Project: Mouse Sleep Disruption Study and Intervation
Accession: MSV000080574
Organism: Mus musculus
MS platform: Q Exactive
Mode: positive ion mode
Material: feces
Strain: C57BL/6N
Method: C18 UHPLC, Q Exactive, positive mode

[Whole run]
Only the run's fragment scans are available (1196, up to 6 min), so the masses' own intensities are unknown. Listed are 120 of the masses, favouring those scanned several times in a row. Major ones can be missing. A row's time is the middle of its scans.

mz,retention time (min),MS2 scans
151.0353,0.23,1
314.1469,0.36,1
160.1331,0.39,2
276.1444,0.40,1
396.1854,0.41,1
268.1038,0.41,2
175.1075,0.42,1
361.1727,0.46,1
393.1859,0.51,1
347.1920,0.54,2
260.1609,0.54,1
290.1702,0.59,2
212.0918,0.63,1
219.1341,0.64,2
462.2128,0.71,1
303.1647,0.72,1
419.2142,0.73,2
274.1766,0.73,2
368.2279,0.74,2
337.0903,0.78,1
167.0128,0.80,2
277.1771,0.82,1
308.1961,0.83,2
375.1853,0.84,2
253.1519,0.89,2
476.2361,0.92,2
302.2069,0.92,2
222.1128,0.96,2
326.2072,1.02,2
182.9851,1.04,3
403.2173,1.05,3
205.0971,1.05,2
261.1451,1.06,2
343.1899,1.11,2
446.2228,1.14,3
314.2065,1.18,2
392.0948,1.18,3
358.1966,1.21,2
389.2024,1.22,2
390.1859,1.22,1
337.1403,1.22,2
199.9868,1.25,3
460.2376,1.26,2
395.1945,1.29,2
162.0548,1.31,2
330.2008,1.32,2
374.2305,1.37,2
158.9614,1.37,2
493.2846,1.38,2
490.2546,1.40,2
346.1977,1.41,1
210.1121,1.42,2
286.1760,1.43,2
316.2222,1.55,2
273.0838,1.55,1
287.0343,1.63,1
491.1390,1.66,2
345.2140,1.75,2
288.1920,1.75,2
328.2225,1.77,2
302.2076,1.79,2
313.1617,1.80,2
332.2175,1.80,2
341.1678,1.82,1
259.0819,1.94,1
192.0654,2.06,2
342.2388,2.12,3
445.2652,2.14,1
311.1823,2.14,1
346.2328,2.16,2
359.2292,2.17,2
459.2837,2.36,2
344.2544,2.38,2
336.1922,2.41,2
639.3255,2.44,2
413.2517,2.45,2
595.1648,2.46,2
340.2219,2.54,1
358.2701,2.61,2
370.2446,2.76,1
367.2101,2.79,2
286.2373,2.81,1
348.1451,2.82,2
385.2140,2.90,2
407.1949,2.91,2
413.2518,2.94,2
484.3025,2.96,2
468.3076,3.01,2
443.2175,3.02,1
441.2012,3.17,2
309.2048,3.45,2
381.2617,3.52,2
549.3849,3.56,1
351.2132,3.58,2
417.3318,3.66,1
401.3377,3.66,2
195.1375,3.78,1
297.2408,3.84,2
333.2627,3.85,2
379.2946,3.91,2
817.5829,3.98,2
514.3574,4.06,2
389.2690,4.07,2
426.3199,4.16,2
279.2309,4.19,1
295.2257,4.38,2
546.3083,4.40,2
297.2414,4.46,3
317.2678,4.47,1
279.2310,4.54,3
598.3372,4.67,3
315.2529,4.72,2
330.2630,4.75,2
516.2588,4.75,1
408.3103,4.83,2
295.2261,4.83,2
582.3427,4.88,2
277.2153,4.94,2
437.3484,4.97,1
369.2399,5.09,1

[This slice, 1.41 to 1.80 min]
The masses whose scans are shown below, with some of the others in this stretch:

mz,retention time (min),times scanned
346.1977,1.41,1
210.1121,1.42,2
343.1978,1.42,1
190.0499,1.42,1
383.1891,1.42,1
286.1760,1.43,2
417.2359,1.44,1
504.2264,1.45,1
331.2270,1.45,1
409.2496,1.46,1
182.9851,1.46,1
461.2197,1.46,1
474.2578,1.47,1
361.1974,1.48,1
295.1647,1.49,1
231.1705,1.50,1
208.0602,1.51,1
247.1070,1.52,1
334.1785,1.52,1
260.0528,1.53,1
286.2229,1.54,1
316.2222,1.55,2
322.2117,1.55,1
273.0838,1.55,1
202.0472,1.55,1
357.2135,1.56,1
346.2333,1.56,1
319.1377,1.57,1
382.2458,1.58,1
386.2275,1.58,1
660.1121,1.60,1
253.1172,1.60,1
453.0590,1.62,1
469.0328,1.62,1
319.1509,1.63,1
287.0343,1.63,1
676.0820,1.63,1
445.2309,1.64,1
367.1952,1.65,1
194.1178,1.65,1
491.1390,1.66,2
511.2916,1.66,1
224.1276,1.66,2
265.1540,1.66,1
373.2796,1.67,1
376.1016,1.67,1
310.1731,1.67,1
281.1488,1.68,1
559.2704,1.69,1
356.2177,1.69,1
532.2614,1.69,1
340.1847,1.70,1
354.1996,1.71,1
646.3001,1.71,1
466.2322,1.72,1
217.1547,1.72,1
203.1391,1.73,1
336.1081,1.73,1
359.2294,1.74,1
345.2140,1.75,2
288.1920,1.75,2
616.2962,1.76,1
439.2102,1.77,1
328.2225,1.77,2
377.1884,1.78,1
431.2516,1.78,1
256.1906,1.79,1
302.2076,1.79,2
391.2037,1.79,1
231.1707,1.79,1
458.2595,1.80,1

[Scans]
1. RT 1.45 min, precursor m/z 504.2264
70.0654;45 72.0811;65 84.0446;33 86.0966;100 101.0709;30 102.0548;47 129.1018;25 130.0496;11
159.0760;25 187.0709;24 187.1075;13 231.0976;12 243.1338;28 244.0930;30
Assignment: Ion C20H34N5O10+, likely [M+H]+ of C20H33N5O10; structure open. Estimated probability 0.73.
Peak assignments:
- 244.0930 = C9H14N3O5+
- 243.1338 = C11H19N2O4+
- 231.0976 = C9H15N2O5+
- 187.1075 = C8H15N2O3+
- 187.0709 = C7H11N2O4+
- 159.0760 = C6H11N2O3+
- 130.0496 = C5H8NO3+
- 129.1018 = C6H13N2O+
- 102.0548 = C4H8NO2+
- 101.0709 = C4H9N2O+
- 86.0966 = C5H12N+
- 84.0446 = C4H6NO+
- 72.0811 = C4H10N+
- 70.0654 = C4H8N+

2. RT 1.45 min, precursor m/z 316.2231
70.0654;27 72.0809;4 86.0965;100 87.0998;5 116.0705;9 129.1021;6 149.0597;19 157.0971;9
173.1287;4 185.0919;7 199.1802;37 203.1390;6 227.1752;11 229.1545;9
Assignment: Ion C15H30N3O4+, likely [M+H]+ of C15H29N3O4; structure open. Estimated probability 0.99.
Peak assignments:
- 229.1545 = C11H21N2O3+ (loss of C4H9NO)
- 227.1752 = C12H23N2O2+ (loss of C3H7NO2)
- 203.1390 = C9H19N2O3+
- 199.1802 = C11H23N2O+
- 185.0919 = C8H13N2O3+
- 157.0971 = C7H13N2O2+
- 149.0597 = C9H9O2+
- 129.1021 = C6H13N2O+
- 116.0705 = C5H10NO2+
- 86.0965 = C5H12N+
- 72.0809 = C4H10N+
- 70.0654 = C4H8N+

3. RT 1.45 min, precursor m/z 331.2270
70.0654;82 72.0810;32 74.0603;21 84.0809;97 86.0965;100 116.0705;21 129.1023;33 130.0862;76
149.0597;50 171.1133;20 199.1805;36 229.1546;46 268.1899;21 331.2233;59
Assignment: Small ions: 116.0705 C5H10NO2+, 86.0965 C5H12N+, 84.0809 C5H10N+, 74.0603 C3H8NO+, 72.0810 C4H10N+, 70.0654 C4H8N+. Often a marker: 86.0965 (leucine or isoleucine immonium), 84.0809 (lysine or pipecolate immonium), 70.0654 (proline immonium); isomers are possible. Formula: undetermined. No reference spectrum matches.

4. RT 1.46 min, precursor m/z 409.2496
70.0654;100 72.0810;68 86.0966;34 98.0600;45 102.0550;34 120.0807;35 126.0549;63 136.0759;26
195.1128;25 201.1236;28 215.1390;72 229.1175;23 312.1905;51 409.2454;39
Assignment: Small ions: 136.0759 C8H10NO+, 120.0807 C8H10N+, 102.0550 C4H8NO2+, 86.0966 C5H12N+, 72.0810 C4H10N+, 70.0654 C4H8N+. Often a marker: 136.0759 (tyrosine immonium), 120.0807 (phenylalanine immonium), 86.0966 (leucine or isoleucine immonium); isomers are possible. Formula: undetermined. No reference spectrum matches.

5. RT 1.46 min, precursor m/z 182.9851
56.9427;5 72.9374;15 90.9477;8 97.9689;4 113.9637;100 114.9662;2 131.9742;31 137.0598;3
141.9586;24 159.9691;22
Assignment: Likely inorganic or metal-containing ion. Estimated probability 0.80.

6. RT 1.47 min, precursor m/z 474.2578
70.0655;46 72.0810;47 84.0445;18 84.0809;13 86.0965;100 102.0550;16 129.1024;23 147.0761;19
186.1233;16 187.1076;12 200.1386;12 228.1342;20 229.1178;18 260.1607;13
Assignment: Tentative composition C20H36N5O8+. This scan alone may not settle the call. Estimated probability 0.72.
Peak assignments:
- 260.1607 = C11H22N3O4+
- 229.1178 = C10H17N2O4+
- 228.1342 = C10H18N3O3+
- 200.1386 = C9H18N3O2+
- 187.1076 = C8H15N2O3+
- 186.1233 = C8H16N3O2+
- 147.0761 = C5H11N2O3+
- 129.1024 = C6H13N2O+
- 102.0550 = C4H8NO2+
- 86.0965 = C5H12N+
- 84.0809 = C5H10N+
- 84.0445 = C4H6NO+
- 72.0810 = C4H10N+
- 70.0655 = C4H8N+

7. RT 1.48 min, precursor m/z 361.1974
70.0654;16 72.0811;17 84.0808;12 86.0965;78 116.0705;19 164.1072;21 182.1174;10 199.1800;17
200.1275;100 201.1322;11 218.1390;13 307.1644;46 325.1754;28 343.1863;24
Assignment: Ion C16H29N2O7+, likely [M+H]+ of C16H28N2O7; structure open. Estimated probability 0.89.
Peak assignments:
- 343.1863 = C16H27N2O6+ (loss of H2O)
- 325.1754 = C16H25N2O5+ (loss of 2 H2O)
- 307.1644 = C16H23N2O4+ (loss of 3 H2O)
- 218.1390 = C10H20NO4+
- 200.1275 = C10H18NO3+
- 199.1800 = C11H23N2O+
- 182.1174 = C10H16NO2+
- 164.1072 = C10H14NO+
- 116.0705 = C5H10NO2+
- 86.0965 = C5H12N+
- 84.0808 = C5H10N+
- 72.0811 = C4H10N+
- 70.0654 = C4H8N+

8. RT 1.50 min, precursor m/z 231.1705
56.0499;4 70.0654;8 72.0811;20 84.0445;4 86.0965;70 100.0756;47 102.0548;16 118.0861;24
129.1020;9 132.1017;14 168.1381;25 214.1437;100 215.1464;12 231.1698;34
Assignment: Ion C11H23N2O3+, likely [M+H]+ of C11H22N2O3; structure open. Estimated probability 0.99. Likely class: Carboxylic acids and derivatives.
Candidates for C11H22N2O3 [M+H]+, with the chance of each:
- 2-(5-aminopentanoylamino)-4-methylpentanoic acid, CC(C)CC(NC(=O)CCCCN)C(=O)O, p=36%
- none of these, p=64%
Peak assignments:
- 231.1698 = C11H23N2O3+ precursor
- 214.1437 = C11H20NO3+ (loss of NH3)
- 168.1381 = C10H18NO+ (loss of CH5NO2)
- 132.1017 = C6H14NO2+ (loss of C5H9NO)
- 129.1020 = C6H13N2O+
- 118.0861 = C5H12NO2+
- 102.0548 = C4H8NO2+
- 100.0756 = C5H10NO+
- 86.0965 = C5H12N+
- 84.0445 = C4H6NO+
- 72.0811 = C4H10N+
- 70.0654 = C4H8N+
- 56.0499 = C3H6N+

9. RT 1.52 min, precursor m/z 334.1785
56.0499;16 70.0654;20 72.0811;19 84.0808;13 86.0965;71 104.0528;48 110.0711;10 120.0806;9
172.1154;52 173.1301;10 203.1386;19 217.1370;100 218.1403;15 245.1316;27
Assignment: [M+H]+ of C14H27N3O4S; a weak lead is Met-Leu-Ala, CSCCC(N)C(=O)NC(CC(C)C)C(=O)NC(C)C(=O)O or something close to it. Estimated probability 0.51.
Candidates for C14H27N3O4S [M+H]+, with the chance of each:
- Met-Leu-Ala, CSCCC(N)C(=O)NC(CC(C)C)C(=O)NC(C)C(=O)O, p=14%
- Met-Ile-Ala, CCC(C)C(NC(=O)C(N)CCSC)C(=O)NC(C)C(=O)O, p=9%
- none of these, p=77%
Peak assignments:
- 245.1316 = C11H21N2O2S+ (loss of C3H7NO2)
- 217.1370 = C10H21N2OS+
- 203.1386 = C9H19N2O3+
- 172.1154 = C9H18NS+
- 120.0806 = C8H10N+
- 110.0711 = C5H8N3+
- 104.0528 = C4H10NS+
- 86.0965 = C5H12N+
- 84.0808 = C5H10N+
- 72.0811 = C4H10N+
- 70.0654 = C4H8N+
- 56.0499 = C3H6N+

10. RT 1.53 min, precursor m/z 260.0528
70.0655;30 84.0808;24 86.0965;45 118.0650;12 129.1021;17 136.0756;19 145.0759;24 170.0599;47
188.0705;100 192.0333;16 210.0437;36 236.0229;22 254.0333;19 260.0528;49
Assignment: The ion is C11H11NNaO5+. Another ion of the same compound would help confirm this.

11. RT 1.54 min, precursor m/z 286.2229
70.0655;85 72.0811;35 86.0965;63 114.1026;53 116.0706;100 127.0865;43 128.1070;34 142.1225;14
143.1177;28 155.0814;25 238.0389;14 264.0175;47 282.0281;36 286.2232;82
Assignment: Ion C13H28N5O2+, likely [M+H]+ of C13H27N5O2; structure open. Estimated probability 0.71.
Peak assignments:
- 286.2232 = C13H28N5O2+ precursor
- 155.0814 = C7H11N2O2+
- 143.1177 = C7H15N2O+
- 142.1225 = C8H16NO+
- 128.1070 = C7H14NO+
- 127.0865 = C6H11N2O+
- 116.0706 = C5H10NO2+
- 114.1026 = C5H12N3+
- 86.0965 = C5H12N+
- 72.0811 = C4H10N+
- 70.0655 = C4H8N+

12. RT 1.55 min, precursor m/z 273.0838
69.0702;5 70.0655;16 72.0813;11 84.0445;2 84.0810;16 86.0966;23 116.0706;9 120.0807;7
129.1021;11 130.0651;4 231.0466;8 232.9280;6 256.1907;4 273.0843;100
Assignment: Small ions: 130.0651 C9H8N+, 120.0807 C8H10N+, 116.0706 C5H10NO2+, 86.0966 C5H12N+, 84.0810 C5H10N+, 84.0445 C4H6NO+, 72.0813 C4H10N+, 70.0655 C4H8N+, 69.0702 C5H9+. Often a marker: 130.0651 (indole methylene), 120.0807 (phenylalanine immonium), 86.0966 (leucine or isoleucine immonium); isomers are possible. Formula: undetermined. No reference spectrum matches.

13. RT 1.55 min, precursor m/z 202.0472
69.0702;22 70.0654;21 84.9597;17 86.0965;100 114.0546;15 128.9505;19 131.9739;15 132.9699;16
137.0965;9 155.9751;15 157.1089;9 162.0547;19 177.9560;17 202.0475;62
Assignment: Small ions: 114.0546 C5H8NO2+. Formula: undetermined. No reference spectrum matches.

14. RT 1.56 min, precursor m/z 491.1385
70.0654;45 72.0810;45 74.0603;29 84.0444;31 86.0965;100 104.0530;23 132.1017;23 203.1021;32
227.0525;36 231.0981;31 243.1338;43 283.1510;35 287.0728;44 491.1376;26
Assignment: Small ions: 86.0965 C5H12N+, 84.0444 C4H6NO+, 74.0603 C3H8NO+, 72.0810 C4H10N+, 70.0654 C4H8N+. Often a marker: 86.0965 (leucine or isoleucine immonium), 84.0444 (glutamate or glutamine fragment), 70.0654 (proline immonium); isomers are possible. Formula: undetermined. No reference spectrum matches.

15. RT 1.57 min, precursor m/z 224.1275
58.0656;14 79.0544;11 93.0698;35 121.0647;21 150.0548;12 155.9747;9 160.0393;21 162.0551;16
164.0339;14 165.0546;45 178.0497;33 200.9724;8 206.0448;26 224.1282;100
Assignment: Tentative composition C12H18NO3+. Estimated probability 0.80.
Peak assignments:
- 224.1282 = C12H18NO3+ precursor
- 165.0546 = C9H9O3+ (loss of C3H9N)
- 162.0551 = C9H8NO2+
- 150.0548 = C8H8NO2+ (loss of C4H10O)
- 121.0647 = C8H9O+
- 93.0698 = C7H9+
- 79.0544 = C6H7+
- 58.0656 = C3H8N+

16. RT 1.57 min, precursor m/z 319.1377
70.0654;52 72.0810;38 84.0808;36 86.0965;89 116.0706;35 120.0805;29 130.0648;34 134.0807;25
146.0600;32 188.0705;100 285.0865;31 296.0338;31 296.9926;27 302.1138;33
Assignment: Ion C15H19N4O4+, likely [M+H]+ of C15H18N4O4; structure open. This scan alone may not settle the call. Estimated probability 0.70.
Candidates for C15H18N4O4 [M+H]+, with the chance of each:
- NCC(=O)NC(Cc1c[nH]c2ccccc12)C(=O)NCC(=O)O, p=35%
- none of these, p=65%
Peak assignments:
- 302.1138 = C15H16N3O4+ (loss of NH3)
- 188.0705 = C11H10NO2+
- 146.0600 = C9H8NO+
- 134.0807 = C5H12NO3+
- 130.0648 = C9H8N+
- 120.0805 = C8H10N+
- 116.0706 = C5H10NO2+
- 86.0965 = C5H12N+
- 84.0808 = C5H10N+
- 72.0810 = C4H10N+
- 70.0654 = C4H8N+

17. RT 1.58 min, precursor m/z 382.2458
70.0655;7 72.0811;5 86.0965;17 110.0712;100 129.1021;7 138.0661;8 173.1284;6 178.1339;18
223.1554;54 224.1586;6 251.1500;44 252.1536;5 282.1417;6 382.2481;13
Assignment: [M+H]+ of C18H31N5O4; a weak lead is CCC(C)C(NC(=O)C(Cc1cnc[nH]1)NC(=O)C(N)CC(C)C)C(=O)O or something close to it. Estimated probability 0.52.
Peak assignments:
- 382.2481 = C18H32N5O4+ precursor
- 251.1500 = C12H19N4O2+
- 223.1554 = C11H19N4O+
- 178.1339 = C10H16N3+
- 173.1284 = C8H17N2O2+
- 138.0661 = C6H8N3O+
- 129.1021 = C6H13N2O+
- 110.0712 = C5H8N3+
- 86.0965 = C5H12N+
- 72.0811 = C4H10N+
- 70.0655 = C4H8N+

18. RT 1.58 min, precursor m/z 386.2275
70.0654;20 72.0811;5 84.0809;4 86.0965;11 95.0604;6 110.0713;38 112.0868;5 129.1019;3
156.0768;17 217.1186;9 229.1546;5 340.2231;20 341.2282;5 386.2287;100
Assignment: Tentative composition C18H32N3O6+. Estimated probability 0.89.
Peak assignments:
- 386.2287 = C18H32N3O6+ precursor
- 340.2231 = C17H30N3O4+ (loss of CH2O2)
- 229.1546 = C11H21N2O3+
- 217.1186 = C9H17N2O4+
- 156.0768 = C6H10N3O2+
- 129.1019 = C6H13N2O+
- 112.0868 = C5H10N3+
- 110.0713 = C5H8N3+
- 95.0604 = C5H7N2+
- 86.0965 = C5H12N+
- 84.0809 = C5H10N+
- 72.0811 = C4H10N+
- 70.0654 = C4H8N+

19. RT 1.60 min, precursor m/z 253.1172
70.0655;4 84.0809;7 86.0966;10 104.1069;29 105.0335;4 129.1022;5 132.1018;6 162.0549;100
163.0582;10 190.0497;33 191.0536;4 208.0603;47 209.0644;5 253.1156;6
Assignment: Ion C12H17N2O4+, likely [M+NH4]+ of C12H13NO4; structure open. Estimated probability 0.86.
Peak assignments:
- 253.1156 = C12H17N2O4+ precursor
- 208.0603 = C10H10NO4+ (loss of C2H7N)
- 190.0497 = C10H8NO3+
- 162.0549 = C9H8NO2+ (loss of C3H9NO2)
- 132.1018 = C6H14NO2+
- 129.1022 = C6H13N2O+
- 105.0335 = C7H5O+
- 86.0966 = C5H12N+
- 84.0809 = C5H10N+

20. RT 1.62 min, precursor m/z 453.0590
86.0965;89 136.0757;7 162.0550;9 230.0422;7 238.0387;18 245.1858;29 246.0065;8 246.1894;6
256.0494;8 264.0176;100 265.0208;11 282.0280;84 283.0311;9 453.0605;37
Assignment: Small ions: 86.0965 C5H12N+. Often a marker: 86.0965 (leucine or isoleucine immonium); isomers are possible. Ranked ion formulas (unconfirmed): C18H17N2O10S+, score 0.30. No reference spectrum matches.

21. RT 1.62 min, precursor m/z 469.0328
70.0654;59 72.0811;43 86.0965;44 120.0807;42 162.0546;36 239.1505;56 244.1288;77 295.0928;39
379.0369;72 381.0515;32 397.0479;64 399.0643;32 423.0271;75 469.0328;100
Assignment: Losses from the precursor: CH2O2 to 423.0271. Small ions: 120.0807 C8H10N+, 86.0965 C5H12N+, 72.0811 C4H10N+, 70.0654 C4H8N+. Often a marker: 120.0807 (phenylalanine immonium), 86.0965 (leucine or isoleucine immonium), 70.0654 (proline immonium); isomers are possible. Ranked ion formulas (unconfirmed): C13H19N4O9P2S+, score 0.09. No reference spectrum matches.

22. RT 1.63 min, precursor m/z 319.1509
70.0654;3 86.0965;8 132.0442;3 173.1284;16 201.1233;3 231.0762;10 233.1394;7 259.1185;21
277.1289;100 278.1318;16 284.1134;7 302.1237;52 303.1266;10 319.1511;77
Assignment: Tentative composition C14H19N6O3+. This scan alone may not settle the call. Estimated probability 0.75.
Peak assignments:
- 319.1511 = C14H19N6O3+ precursor
- 302.1237 = C14H16N5O3+ (loss of NH3)
- 284.1134 = C14H14N5O2+ (loss of H2O + NH3)
- 277.1289 = C13H17N4O3+ (loss of CH2N2)
- 259.1185 = C13H15N4O2+ (loss of CH4N2O)
- 233.1394 = C12H17N4O+ (loss of C2H2N2O2)
- 231.0762 = C12H11N2O3+ (loss of C2H8N4)
- 86.0965 = C5H12N+

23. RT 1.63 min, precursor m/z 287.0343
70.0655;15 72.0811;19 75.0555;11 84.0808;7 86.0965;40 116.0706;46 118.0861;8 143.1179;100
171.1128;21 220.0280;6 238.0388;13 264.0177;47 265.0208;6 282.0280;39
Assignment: Small ions: 86.0965 C5H12N+, 84.0808 C5H10N+, 75.0555 C2H7N2O+, 72.0811 C4H10N+, 70.0655 C4H8N+. Often a marker: 86.0965 (leucine or isoleucine immonium), 70.0655 (proline immonium); isomers are possible. Formula: undetermined. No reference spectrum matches.

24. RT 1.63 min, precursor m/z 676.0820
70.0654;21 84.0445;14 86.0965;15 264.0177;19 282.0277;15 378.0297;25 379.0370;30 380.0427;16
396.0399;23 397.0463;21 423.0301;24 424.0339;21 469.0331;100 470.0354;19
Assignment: Small ions: 86.0965 C5H12N+, 84.0445 C4H6NO+, 70.0654 C4H8N+. Often a marker: 70.0654 (proline immonium); isomers are possible. Formula: undetermined. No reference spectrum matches.

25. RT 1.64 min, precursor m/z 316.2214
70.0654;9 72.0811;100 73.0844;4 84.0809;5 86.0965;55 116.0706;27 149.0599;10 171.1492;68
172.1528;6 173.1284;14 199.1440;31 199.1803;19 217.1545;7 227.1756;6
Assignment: [M+H]+ of C15H29N3O4; a weak lead is CC(C)C(N)C(=O)NC(C(=O)NC(C(=O)O)C(C)C)C(C)C or something close to it. Estimated probability 0.70.
Peak assignments:
- 227.1756 = C12H23N2O2+ (loss of C3H7NO2)
- 217.1545 = C10H21N2O3+ (loss of C5H9NO)
- 199.1803 = C11H23N2O+
- 199.1440 = C10H19N2O2+
- 173.1284 = C8H17N2O2+
- 171.1492 = C9H19N2O+
- 149.0599 = C9H9O2+
- 116.0706 = C5H10NO2+
- 86.0965 = C5H12N+
- 84.0809 = C5H10N+
- 72.0811 = C4H10N+
- 70.0654 = C4H8N+

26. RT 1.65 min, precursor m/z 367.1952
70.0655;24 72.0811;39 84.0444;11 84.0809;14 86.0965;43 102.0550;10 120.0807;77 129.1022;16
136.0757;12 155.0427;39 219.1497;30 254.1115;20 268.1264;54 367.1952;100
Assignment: Ion C15H28N4NaO5+, likely [M+Na]+ of C15H28N4O5; structure open. Estimated probability 0.78.
Peak assignments:
- 367.1952 = C15H28N4NaO5+ precursor
- 268.1264 = C10H19N3NaO4+ (loss of C5H9NO)
- 254.1115 = C9H17N3NaO4+
- 219.1497 = C13H19N2O+
- 155.0427 = C4H8N2NaO3+
- 136.0757 = C8H10NO+
- 129.1022 = C6H13N2O+
- 120.0807 = C8H10N+
- 102.0550 = C4H8NO2+
- 86.0965 = C5H12N+
- 84.0809 = C5H10N+
- 84.0444 = C4H6NO+
- 72.0811 = C4H10N+
- 70.0655 = C4H8N+

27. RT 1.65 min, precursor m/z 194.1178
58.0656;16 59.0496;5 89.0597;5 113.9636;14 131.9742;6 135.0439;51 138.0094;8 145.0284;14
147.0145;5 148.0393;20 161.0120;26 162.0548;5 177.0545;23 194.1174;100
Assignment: Ion C11H16NO2+, likely [M+H]+ of C11H15NO2; structure open.

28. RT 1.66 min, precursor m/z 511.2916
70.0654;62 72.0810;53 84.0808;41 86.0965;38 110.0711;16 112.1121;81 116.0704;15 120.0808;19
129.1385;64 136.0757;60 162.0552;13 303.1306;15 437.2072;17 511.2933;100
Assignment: Tentative composition C28H39N4O5+. Estimated probability 0.66.
Peak assignments:
- 511.2933 = C28H39N4O5+ precursor
- 437.2072 = C25H29N2O5+ (loss of C3H10N2)
- 162.0552 = C9H8NO2+
- 136.0757 = C8H10NO+
- 129.1385 = C7H17N2+
- 120.0808 = C8H10N+
- 116.0704 = C5H10NO2+
- 112.1121 = C7H14N+
- 110.0711 = C5H8N3+
- 86.0965 = C5H12N+
- 84.0808 = C5H10N+
- 72.0810 = C4H10N+
- 70.0654 = C4H8N+

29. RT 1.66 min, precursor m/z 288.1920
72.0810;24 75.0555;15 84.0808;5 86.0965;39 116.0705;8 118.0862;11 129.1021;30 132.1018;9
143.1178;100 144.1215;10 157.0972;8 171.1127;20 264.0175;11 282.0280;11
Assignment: Ion C13H26N3O4+, likely [M+H]+ of C13H25N3O4; structure open. Estimated probability 0.97.
Candidates for C13H25N3O4 [M+H]+, with the chance of each:
- Gly-Ile-Val, CCC(C)C(NC(=O)CN)C(=O)NC(C(=O)O)C(C)C, p=23%
- Gly-Leu-Val, CC(C)CC(NC(=O)CN)C(=O)NC(C(=O)O)C(C)C, p=7%
- none of these, p=70%
Peak assignments:
- 171.1127 = C8H15N2O2+
- 157.0972 = C7H13N2O2+
- 143.1178 = C7H15N2O+
- 132.1018 = C6H14NO2+
- 129.1021 = C6H13N2O+
- 118.0862 = C5H12NO2+
- 116.0705 = C5H10NO2+
- 86.0965 = C5H12N+
- 84.0808 = C5H10N+
- 75.0555 = C2H7N2O+
- 72.0810 = C4H10N+

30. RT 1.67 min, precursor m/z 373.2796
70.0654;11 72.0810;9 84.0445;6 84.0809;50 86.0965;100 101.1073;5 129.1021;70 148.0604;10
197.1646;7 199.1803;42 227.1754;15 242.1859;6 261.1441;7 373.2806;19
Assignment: Ion C18H37N4O4+, likely [M+H]+ of C18H36N4O4; structure open. Estimated probability 0.99.
Candidates for C18H36N4O4 [M+H]+, with the chance of each:
- Lys-Leu-Leu, CC(C)CC(NC(=O)C(CC(C)C)NC(=O)C(N)CCCCN)C(=O)O, p=8%
- Lys-Leu-Ile, CCC(C)C(NC(=O)C(CC(C)C)NC(=O)C(N)CCCCN)C(=O)O, p=4%
- Lys-Ile-Leu, CCC(C)C(NC(=O)C(N)CCCCN)C(=O)NC(CC(C)C)C(=O)O, p=4%
- Lys-Ile-Ile, CCC(C)C(NC(=O)C(NC(=O)C(N)CCCCN)C(C)CC)C(=O)O, p=4%
- none of these, p=80%
Peak assignments:
- 373.2806 = C18H37N4O4+ precursor
- 242.1859 = C12H24N3O2+
- 227.1754 = C12H23N2O2+
- 199.1803 = C11H23N2O+
- 197.1646 = C11H21N2O+
- 148.0604 = C5H10NO4+
- 129.1021 = C6H13N2O+
- 101.1073 = C5H13N2+
- 86.0965 = C5H12N+
- 84.0809 = C5H10N+
- 84.0445 = C4H6NO+
- 72.0810 = C4H10N+
- 70.0654 = C4H8N+

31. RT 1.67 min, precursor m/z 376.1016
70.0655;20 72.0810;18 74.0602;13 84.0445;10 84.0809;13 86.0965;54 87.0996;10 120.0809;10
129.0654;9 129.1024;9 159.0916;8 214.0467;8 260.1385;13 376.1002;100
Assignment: Small ions: 159.0916 C10H11N2+, 129.1024 C6H13N2O+, 129.0654 C5H9N2O2+, 120.0809 C8H10N+, 86.0965 C5H12N+, 84.0809 C5H10N+, 84.0445 C4H6NO+, 74.0602 C3H8NO+, 72.0810 C4H10N+, 70.0655 C4H8N+. Often a marker: 120.0809 (phenylalanine immonium), 86.0965 (leucine or isoleucine immonium), 84.0809 (lysine or pipecolate immonium); isomers are possible. Formula: undetermined. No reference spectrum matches.

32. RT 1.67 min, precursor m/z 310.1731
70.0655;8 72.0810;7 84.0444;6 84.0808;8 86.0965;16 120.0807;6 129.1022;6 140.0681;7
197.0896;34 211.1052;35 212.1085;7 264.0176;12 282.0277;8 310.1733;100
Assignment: Elutes with scan 29, and the two masses fit one molecule, C13H25N3O4, as [M+H]+ there and [M+Na]+ here. The ion is then C13H25N3NaO4+.
Candidates for C13H25N3O4 [M+Na]+, with the chance of each:
- Ile-Gly-Val, CCC(C)C(N)C(=O)NCC(=O)NC(C(=O)O)C(C)C, p=13%
- none of these, p=87%
Peak assignments:
- 310.1733 = C13H25N3NaO4+ precursor
- 211.1052 = C8H16N2NaO3+ (loss of C5H9NO)
- 197.0896 = C7H14N2NaO3+
- 140.0681 = C5H11NNaO2+
- 129.1022 = C6H13N2O+
- 120.0807 = C8H10N+
- 86.0965 = C5H12N+
- 84.0808 = C5H10N+
- 84.0444 = C4H6NO+
- 72.0810 = C4H10N+
- 70.0655 = C4H8N+

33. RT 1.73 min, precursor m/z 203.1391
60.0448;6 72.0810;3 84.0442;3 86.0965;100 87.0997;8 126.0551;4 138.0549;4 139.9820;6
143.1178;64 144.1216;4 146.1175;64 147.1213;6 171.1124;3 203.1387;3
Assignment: [M+H]+ of C9H18N2O3; a weak lead is methyl (2S)-2-[(2-aminoacetyl)amino]-4-methylpentanoate, COC(=O)C(CC(C)C)NC(=O)CN or something close to it. Estimated probability 0.65.
Peak assignments:
- 203.1387 = C9H19N2O3+ precursor
- 146.1175 = C7H16NO2+ (loss of C2H3NO)
- 143.1178 = C7H15N2O+ (loss of C2H4O2)
- 126.0551 = C6H8NO2+
- 86.0965 = C5H12N+
- 60.0448 = C2H6NO+

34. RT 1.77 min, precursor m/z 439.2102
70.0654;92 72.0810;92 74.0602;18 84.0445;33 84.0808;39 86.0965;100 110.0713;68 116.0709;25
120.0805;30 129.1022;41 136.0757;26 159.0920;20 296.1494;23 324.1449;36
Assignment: Small ions: 120.0805 C8H10N+, 116.0709 C5H10NO2+, 86.0965 C5H12N+, 84.0808 C5H10N+, 84.0445 C4H6NO+, 74.0602 C3H8NO+, 72.0810 C4H10N+, 70.0654 C4H8N+. Often a marker: 120.0805 (phenylalanine immonium), 86.0965 (leucine or isoleucine immonium), 84.0808 (lysine or pipecolate immonium); isomers are possible. Formula: undetermined. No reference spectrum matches.

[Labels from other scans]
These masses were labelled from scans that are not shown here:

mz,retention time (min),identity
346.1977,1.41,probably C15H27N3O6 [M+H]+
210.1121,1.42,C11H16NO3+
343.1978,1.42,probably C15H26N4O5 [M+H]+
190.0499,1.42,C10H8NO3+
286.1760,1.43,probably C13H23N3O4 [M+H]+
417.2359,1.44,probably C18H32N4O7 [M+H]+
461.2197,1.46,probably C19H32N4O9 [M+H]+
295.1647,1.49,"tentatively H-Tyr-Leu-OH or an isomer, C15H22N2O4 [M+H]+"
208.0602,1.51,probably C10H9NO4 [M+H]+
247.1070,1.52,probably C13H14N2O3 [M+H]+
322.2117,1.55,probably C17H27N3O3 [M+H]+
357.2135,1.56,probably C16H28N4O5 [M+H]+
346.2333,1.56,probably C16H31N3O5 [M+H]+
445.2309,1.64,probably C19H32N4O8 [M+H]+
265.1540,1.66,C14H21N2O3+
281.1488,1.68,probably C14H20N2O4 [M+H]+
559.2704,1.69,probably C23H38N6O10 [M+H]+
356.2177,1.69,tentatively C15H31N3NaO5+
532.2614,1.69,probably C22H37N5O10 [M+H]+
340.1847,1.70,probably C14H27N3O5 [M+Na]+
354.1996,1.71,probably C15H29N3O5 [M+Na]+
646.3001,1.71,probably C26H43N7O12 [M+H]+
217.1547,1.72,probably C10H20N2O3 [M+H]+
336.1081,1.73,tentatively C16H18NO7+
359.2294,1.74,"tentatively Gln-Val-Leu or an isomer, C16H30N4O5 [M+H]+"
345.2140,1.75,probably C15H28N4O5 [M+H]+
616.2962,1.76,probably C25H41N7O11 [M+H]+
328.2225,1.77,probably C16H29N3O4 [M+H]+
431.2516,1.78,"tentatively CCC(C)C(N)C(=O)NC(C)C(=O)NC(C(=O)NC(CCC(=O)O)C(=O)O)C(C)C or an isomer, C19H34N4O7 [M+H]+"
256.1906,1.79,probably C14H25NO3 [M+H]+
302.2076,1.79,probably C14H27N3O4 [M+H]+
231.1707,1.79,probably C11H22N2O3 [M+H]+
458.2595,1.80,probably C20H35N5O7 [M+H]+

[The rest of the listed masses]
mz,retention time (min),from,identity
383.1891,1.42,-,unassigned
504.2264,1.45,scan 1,probably C20H33N5O10 [M+H]+
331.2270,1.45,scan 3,unassigned
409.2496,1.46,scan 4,unassigned
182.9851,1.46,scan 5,probably an inorganic or metal-containing ion
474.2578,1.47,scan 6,tentatively C20H36N5O8+
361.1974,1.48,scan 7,probably C16H28N2O7 [M+H]+
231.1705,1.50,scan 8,probably C11H22N2O3 [M+H]+
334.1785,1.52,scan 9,"tentatively Met-Leu-Ala or an isomer, C14H27N3O4S [M+H]+"
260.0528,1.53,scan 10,probably C11H11NNaO5+
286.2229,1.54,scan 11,probably C13H27N5O2 [M+H]+
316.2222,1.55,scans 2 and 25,"tentatively CC(C)C(N)C(=O)NC(C(=O)NC(C(=O)O)C(C)C)C(C)C or an isomer, C15H29N3O4 [M+H]+"
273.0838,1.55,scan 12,unassigned
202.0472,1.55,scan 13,unassigned
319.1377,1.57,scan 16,probably C15H18N4O4 [M+H]+
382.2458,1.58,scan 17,"tentatively CCC(C)C(NC(=O)C(Cc1cnc[nH]1)NC(=O)C(N)CC(C)C)C(=O)O or an isomer, C18H31N5O4 [M+H]+"
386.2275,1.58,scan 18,tentatively C18H32N3O6+
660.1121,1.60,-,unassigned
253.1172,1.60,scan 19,probably C12H13NO4 [M+NH4]+
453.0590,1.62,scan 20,unassigned
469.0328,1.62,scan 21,unassigned
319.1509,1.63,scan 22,tentatively C14H19N6O3+
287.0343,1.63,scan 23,unassigned
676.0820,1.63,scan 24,unassigned
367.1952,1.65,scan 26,probably C15H28N4O5 [M+Na]+
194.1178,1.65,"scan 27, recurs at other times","probably C11H15NO2 [M+H]+ (perhaps background, or a peak's tail)"
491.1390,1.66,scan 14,unassigned
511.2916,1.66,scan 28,tentatively C28H39N4O5+
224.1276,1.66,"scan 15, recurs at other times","tentatively C12H18NO3+ (perhaps background, or a peak's tail)"
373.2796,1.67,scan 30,probably C18H36N4O4 [M+H]+
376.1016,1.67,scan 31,unassigned
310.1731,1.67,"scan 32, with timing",probably [M+Na]+ of the molecule that gives 288.1920 (C13H25N3O4)
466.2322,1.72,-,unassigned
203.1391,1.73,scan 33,"tentatively methyl (2S)-2-[(2-aminoacetyl)amino]-4-methylpentanoate or an isomer, C9H18N2O3 [M+H]+"
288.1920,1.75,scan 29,probably C13H25N3O4 [M+H]+
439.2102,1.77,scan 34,unassigned
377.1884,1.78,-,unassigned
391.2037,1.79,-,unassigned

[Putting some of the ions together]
- At 1.75 min, 2 masses probably come from one molecule, C13H25N3O4: 288.1920 [M+H]+ and 310.1731 [M+Na]+.